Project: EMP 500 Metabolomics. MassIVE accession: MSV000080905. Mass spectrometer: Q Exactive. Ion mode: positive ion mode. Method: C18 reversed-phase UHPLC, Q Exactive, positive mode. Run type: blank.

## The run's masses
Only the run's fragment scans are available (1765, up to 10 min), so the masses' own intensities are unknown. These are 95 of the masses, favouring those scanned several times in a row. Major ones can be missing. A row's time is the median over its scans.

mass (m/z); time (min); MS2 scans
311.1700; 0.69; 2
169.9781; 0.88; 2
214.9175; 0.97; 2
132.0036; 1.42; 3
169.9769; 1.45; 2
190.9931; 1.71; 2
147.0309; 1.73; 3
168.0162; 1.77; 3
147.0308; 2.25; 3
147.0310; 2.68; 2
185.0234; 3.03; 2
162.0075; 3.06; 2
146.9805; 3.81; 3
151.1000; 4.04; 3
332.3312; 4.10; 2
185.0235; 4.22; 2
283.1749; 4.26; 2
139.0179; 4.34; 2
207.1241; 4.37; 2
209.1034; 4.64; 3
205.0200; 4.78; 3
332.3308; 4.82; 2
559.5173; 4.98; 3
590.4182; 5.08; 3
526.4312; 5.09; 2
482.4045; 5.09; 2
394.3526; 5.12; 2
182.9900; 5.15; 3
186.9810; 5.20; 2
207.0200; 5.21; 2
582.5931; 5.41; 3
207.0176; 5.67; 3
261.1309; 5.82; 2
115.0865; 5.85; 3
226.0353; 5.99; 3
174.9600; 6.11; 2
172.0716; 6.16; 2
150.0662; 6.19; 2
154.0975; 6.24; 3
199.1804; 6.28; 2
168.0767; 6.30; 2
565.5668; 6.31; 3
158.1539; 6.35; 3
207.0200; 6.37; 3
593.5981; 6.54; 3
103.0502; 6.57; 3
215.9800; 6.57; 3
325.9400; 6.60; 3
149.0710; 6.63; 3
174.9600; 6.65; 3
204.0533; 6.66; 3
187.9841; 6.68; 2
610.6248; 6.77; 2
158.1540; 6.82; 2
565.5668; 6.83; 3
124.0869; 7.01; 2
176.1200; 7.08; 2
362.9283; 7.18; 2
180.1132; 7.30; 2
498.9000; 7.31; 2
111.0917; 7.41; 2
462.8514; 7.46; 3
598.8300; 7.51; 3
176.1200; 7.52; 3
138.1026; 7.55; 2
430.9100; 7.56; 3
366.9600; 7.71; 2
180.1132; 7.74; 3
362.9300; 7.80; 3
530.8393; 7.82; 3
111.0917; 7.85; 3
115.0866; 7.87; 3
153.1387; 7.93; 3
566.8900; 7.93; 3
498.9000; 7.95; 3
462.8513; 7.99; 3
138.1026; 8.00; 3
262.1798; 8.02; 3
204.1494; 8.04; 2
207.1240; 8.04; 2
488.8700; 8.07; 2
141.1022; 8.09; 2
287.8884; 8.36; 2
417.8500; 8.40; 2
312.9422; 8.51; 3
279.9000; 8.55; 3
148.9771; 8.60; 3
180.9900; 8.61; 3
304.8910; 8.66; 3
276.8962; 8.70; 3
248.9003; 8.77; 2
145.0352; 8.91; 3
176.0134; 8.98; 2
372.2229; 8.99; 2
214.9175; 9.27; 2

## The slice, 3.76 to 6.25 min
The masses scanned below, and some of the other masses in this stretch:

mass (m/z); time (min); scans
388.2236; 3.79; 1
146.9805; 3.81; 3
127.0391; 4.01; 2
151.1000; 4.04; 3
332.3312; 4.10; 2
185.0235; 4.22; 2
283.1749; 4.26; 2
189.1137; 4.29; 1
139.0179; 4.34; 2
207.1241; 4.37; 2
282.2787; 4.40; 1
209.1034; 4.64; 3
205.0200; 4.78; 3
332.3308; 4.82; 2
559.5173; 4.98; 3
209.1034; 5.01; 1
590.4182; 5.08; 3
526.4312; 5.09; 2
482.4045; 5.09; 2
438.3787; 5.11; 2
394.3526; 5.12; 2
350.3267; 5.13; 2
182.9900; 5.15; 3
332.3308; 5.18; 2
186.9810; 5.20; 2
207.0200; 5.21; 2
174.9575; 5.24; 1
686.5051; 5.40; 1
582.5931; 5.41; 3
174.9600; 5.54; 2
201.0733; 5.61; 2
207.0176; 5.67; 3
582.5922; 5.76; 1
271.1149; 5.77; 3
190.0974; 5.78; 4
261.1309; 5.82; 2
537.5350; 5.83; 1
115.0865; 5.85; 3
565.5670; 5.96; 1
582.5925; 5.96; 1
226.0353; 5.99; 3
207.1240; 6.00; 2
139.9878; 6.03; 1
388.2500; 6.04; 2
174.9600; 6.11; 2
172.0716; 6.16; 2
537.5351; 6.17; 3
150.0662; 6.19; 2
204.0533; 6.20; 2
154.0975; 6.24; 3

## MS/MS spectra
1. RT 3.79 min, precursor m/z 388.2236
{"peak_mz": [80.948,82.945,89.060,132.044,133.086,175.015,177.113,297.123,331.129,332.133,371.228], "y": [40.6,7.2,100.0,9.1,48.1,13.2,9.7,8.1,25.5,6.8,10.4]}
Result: Best ion formula, uncertain: C21H30N3O4+. This scan alone may not settle the call. Confidence 0.73.
Assigned peaks: 132.044 C8H6NO+

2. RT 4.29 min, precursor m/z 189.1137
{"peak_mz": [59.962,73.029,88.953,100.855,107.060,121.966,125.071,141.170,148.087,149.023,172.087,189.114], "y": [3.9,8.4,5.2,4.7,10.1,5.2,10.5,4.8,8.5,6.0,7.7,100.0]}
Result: Ion formula C10H13N4+; adduct and structure open.

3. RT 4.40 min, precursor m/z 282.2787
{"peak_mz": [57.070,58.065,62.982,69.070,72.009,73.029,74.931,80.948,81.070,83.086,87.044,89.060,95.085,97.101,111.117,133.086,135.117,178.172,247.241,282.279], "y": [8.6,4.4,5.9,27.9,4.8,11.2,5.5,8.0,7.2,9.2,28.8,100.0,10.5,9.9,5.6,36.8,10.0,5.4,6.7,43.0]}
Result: Ion formula C18H36NO+; adduct and structure open. This scan alone may not settle the call. Much of the strong signal is not assigned to this ion.

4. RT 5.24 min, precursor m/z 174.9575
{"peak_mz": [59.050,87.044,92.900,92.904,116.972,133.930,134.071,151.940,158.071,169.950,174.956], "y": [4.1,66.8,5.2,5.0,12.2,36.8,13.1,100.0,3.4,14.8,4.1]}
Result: Reads as inorganic or metal-containing ion. Confidence 0.80.

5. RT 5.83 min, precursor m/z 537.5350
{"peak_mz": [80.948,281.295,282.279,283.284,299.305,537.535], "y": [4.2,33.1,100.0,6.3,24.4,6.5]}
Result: Tentatively N-[2-(hexadecanoylamino)ethyl]hexadecanamide, CCCCCCCCCCCCCCCC(=O)NCCNC(=O)CCCCCCCCCCCCCCC or a related isomer (C34H68N2O2, [M+H]+). Confidence 0.68. Likely class: Fatty Acyls.
Assigned peaks: 281.295 C18H37N2+; 282.279 C18H36NO+; 299.305 C18H39N2O+; 537.535 C34H69N2O2+ (precursor)

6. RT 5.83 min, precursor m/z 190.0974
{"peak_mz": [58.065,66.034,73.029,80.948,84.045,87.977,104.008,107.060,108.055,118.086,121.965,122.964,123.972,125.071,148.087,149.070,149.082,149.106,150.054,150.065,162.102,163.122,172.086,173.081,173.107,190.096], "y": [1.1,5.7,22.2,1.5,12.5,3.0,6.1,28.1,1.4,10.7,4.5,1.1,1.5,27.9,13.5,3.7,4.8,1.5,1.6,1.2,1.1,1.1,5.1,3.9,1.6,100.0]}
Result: Likely formula C10H11N3O ([M+H]+, ion C10H12N3O+). Confidence 0.71.
Ranked candidates for C10H11N3O [M+H]+: Cc1cc(C)n2c(=O)cc(C)nc2n1 (in silico): 12%; something else: 88%
Assigned peaks: 58.065 C3H8N+; 66.034 C4H4N+; 84.045 C4H6NO+; 107.060 C6H7N2+ (C4H5NO lost); 108.055 C5H6N3+ (C5H6O lost); 125.071 C6H9N2O+ (C4H3N lost); 148.087 C8H10N3+ (C2H2O lost); 150.065 C7H8N3O+ (C3H4 lost); 172.086 C10H10N3+ (H2O lost); 190.096 C10H12N3O+ (precursor)

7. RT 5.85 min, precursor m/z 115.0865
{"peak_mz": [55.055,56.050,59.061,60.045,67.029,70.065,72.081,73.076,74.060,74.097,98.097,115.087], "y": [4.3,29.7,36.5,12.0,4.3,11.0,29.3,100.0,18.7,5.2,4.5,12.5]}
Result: Likely formula C5H10N2O ([M+H]+, ion C5H11N2O+). Confidence 0.89.
Ranked candidates for C5H10N2O [M+H]+: N-(1-aminopropylidene)acetamide, CCC(N)=NC(C)=O: 6%; N-ethanimidoyl-N-methylacetamide, CC(=N)N(C)C(C)=O: 5%; something else: 89%
Assigned peaks: 55.055 C4H7+ (CH4N2O lost); 56.050 C3H6N+ (C2H5NO lost); 59.061 C2H7N2+ (C3H4O lost); 60.045 C2H6NO+ (C3H5N lost); 67.029 C3H3N2+; 70.065 C4H8N+ (CH3NO lost); 72.081 C4H10N+ (HNCO lost); 73.076 C3H9N2+ (C2H2O lost); 74.060 C3H8NO+ (C2H3N lost); 115.087 C5H11N2O+ (precursor)

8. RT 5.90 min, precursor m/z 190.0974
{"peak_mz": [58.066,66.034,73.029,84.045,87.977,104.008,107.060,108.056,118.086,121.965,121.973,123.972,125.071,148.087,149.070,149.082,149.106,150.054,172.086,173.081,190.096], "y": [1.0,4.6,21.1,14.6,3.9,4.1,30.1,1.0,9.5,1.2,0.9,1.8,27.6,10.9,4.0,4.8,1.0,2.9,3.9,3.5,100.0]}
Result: Likely formula C10H11N3O ([M+H]+, ion C10H12N3O+). Confidence 0.71.
Ranked candidates for C10H11N3O [M+H]+: Cc1cc(C)n2c(=O)cc(C)nc2n1 (in silico): 12%; something else: 88%
Assigned peaks: 66.034 C4H4N+; 84.045 C4H6NO+; 107.060 C6H7N2+ (C4H5NO lost); 125.071 C6H9N2O+ (C4H3N lost); 148.087 C8H10N3+ (C2H2O lost); 149.070 C8H9N2O+ (C2H3N lost); 190.096 C10H12N3O+ (precursor)

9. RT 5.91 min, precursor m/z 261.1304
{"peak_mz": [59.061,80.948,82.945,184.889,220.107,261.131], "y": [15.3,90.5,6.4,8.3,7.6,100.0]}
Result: Ion formula C10H22NaO6+; adduct and structure open. Another ion of the same compound would help confirm this. Much of the strong signal is not assigned to this ion.

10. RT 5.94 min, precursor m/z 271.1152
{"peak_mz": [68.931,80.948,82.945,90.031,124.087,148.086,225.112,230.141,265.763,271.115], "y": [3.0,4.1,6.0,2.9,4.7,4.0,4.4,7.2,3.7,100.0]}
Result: Reads as inorganic or metal-containing ion. This scan alone may not settle the call. Confidence 0.78.

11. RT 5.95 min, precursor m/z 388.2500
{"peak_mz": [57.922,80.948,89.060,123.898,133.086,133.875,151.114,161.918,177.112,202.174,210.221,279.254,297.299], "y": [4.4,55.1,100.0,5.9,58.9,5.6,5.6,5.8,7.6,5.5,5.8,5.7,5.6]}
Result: By mass alone: 133.086 C6H13O3+, 89.060 C4H9O2+. Commonly read as 133.086 (polyethylene glycol unit), 89.060 (polyethylene glycol unit), though other structures fit.

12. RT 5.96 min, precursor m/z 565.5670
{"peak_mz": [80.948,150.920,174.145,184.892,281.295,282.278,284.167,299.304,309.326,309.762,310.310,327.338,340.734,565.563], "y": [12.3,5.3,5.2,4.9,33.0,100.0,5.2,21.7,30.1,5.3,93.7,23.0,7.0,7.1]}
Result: Likely N-[2-(hexadecanoylamino)ethyl]octadecanamide, CCCCCCCCCCCCCCCCCC(=O)NCCNC(=O)CCCCCCCCCCCCCCC or a close isomer (C36H72N2O2, [M+H]+). Confidence 0.73. Likely class: Fatty Acyls.
Assigned peaks: 281.295 C18H37N2+; 282.278 C18H36NO+; 299.304 C18H39N2O+; 309.326 C20H41N2+; 310.310 C20H40NO+; 327.338 C20H43N2O+; 565.563 C36H73N2O2+ (precursor)

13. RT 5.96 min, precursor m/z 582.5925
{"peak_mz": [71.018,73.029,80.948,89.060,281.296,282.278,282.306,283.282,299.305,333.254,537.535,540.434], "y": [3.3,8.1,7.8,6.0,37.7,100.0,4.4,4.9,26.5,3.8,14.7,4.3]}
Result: Elutes with scan 12, and together they fit one molecule, C36H72N2O2, as [M+H]+ there and [M+NH4]+ here. That would make the ion C36H76N3O2+.
Ranked candidates for C36H72N2O2 [M+NH4]+: N-[2-(hexadecanoylamino)ethyl]octadecanamide, CCCCCCCCCCCCCCCCCC(=O)NCCNC(=O)CCCCCCCCCCCCCCC: 16%; something else: 84%
Assigned peaks: 73.029 C3H5O2+; 281.296 C18H37N2+; 282.278 C18H36NO+; 299.305 C18H39N2O+; 537.535 C34H69N2O2+ (C2H7N lost)

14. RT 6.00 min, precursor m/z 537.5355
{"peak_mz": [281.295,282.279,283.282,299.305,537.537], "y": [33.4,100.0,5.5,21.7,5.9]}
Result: Tentatively N-[2-(hexadecanoylamino)ethyl]hexadecanamide, CCCCCCCCCCCCCCCC(=O)NCCNC(=O)CCCCCCCCCCCCCCC or a related isomer (C34H68N2O2, [M+H]+). Confidence 0.68. Likely class: Fatty Acyls.
Assigned peaks: 281.295 C18H37N2+; 282.279 C18H36NO+; 299.305 C18H39N2O+; 537.537 C34H69N2O2+ (precursor)

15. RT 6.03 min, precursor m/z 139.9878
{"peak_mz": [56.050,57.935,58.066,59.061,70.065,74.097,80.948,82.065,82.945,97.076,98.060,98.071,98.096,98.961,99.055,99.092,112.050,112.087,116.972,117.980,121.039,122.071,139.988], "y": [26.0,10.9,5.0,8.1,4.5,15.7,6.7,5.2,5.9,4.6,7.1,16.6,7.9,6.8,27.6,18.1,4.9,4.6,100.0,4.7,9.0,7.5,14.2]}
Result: Not annotated.

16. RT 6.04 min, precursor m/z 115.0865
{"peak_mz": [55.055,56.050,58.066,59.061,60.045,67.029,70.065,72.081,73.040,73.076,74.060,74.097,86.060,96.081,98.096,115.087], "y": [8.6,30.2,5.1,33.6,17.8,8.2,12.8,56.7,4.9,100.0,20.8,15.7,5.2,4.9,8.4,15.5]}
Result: Likely formula C5H10N2O ([M+H]+, ion C5H11N2O+). Confidence 0.87.
Ranked candidates for C5H10N2O [M+H]+: N-(1-aminopropylidene)acetamide, CCC(N)=NC(C)=O: 6%; N-ethanimidoyl-N-methylacetamide, CC(=N)N(C)C(C)=O: 5%; something else: 89%
Assigned peaks: 55.055 C4H7+ (CH4N2O lost); 56.050 C3H6N+ (C2H5NO lost); 58.066 C3H8N+ (C2H3NO lost); 59.061 C2H7N2+ (C3H4O lost); 60.045 C2H6NO+ (C3H5N lost); 67.029 C3H3N2+; 70.065 C4H8N+ (CH3NO lost); 72.081 C4H10N+ (HNCO lost); 73.040 C2H5N2O+ (C3H6 lost); 73.076 C3H9N2+ (C2H2O lost); 74.060 C3H8NO+ (C2H3N lost); 86.060 C4H8NO+ (CH3N lost); 115.087 C5H11N2O+ (precursor)

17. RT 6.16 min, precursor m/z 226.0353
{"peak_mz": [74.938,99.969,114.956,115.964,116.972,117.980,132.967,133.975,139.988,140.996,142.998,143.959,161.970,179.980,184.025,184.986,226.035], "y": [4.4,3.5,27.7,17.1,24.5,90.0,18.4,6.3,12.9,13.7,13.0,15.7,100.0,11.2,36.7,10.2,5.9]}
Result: Reads as inorganic or metal-containing ion. Confidence 0.80.

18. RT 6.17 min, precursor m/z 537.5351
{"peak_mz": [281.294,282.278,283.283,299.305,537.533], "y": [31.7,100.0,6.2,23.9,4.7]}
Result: Tentatively N-[2-(hexadecanoylamino)ethyl]hexadecanamide, CCCCCCCCCCCCCCCC(=O)NCCNC(=O)CCCCCCCCCCCCCCC or a related isomer (C34H68N2O2, [M+H]+). Confidence 0.68. Likely class: Fatty Acyls.
Assigned peaks: 281.294 C18H37N2+; 282.278 C18H36NO+; 299.305 C18H39N2O+; 537.533 C34H69N2O2+ (precursor)

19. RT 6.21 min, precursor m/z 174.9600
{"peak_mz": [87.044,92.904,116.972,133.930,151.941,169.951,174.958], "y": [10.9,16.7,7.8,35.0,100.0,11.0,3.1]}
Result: Reads as inorganic or metal-containing ion. Confidence 0.80.

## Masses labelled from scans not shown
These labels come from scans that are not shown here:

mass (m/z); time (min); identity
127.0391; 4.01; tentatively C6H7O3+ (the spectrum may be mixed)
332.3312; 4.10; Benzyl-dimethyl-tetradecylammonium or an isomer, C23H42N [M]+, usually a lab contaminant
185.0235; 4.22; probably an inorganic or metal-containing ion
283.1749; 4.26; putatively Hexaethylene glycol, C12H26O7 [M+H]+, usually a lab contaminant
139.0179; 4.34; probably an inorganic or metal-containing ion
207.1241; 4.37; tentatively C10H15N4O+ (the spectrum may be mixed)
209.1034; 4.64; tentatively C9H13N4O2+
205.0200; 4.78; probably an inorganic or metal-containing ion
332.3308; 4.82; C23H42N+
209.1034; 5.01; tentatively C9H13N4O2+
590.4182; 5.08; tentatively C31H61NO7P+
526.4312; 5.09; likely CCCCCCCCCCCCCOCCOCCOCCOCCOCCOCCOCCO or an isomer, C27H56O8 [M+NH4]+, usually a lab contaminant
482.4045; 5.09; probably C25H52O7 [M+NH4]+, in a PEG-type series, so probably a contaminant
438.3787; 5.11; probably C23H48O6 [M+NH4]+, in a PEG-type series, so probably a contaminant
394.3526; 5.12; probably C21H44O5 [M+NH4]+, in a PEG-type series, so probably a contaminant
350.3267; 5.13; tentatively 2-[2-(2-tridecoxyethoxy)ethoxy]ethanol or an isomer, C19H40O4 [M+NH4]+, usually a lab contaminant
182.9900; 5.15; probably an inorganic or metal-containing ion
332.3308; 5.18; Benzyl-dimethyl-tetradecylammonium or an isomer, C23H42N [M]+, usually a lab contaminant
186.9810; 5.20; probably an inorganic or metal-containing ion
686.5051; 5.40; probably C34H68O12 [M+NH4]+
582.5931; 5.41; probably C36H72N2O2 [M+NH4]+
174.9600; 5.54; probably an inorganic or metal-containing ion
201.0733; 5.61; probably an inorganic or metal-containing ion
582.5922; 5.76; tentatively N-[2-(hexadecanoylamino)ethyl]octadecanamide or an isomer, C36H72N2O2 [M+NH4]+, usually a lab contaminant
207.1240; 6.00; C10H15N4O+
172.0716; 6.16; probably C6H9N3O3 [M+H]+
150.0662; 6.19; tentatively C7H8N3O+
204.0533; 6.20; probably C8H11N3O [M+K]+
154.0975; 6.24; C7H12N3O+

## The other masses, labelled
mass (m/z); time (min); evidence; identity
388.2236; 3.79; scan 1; tentatively C21H30N3O4+
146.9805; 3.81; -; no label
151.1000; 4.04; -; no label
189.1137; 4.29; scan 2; probably C10H13N4+
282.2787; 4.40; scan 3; probably C18H36NO+ (the spectrum may be mixed)
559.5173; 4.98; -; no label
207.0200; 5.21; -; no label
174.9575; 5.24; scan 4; probably an inorganic or metal-containing ion
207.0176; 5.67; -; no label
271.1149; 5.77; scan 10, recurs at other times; probably an inorganic or metal-containing ion (perhaps background, or a peak's tail)
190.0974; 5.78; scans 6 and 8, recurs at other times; probably C10H11N3O [M+H]+ (perhaps background, or a peak's tail)
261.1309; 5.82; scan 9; probably C10H22NaO6+ (the spectrum may be mixed)
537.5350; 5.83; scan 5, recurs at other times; tentatively N-[2-(hexadecanoylamino)ethyl]hexadecanamide or an isomer, C34H68N2O2 [M+H]+, usually a lab contaminant (perhaps background, or a peak's tail)
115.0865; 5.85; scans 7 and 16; probably C5H10N2O [M+H]+
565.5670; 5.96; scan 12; likely N-[2-(hexadecanoylamino)ethyl]octadecanamide or an isomer, C36H72N2O2 [M+H]+, usually a lab contaminant
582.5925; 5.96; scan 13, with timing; probably [M+NH4]+ of the molecule that gives 565.5670 (likely N-[2-(hexadecanoylamino)ethyl]octadecanamide or an isomer), usually a lab contaminant
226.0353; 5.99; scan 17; probably an inorganic or metal-containing ion
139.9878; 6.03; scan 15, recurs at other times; no label (perhaps background, or a peak's tail)
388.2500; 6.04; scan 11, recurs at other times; no label (perhaps background, or a peak's tail)
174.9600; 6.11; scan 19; probably an inorganic or metal-containing ion
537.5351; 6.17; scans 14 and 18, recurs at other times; tentatively N-[2-(hexadecanoylamino)ethyl]hexadecanamide or an isomer, C34H68N2O2 [M+H]+, usually a lab contaminant (perhaps background, or a peak's tail)

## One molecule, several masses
- At 5.96 min, 2 masses probably come from one molecule, likely N-[2-(hexadecanoylamino)ethyl]octadecanamide or an isomer (C36H72N2O2), usually a lab contaminant: 565.5670 [M+H]+ and 582.5925 [M+NH4]+.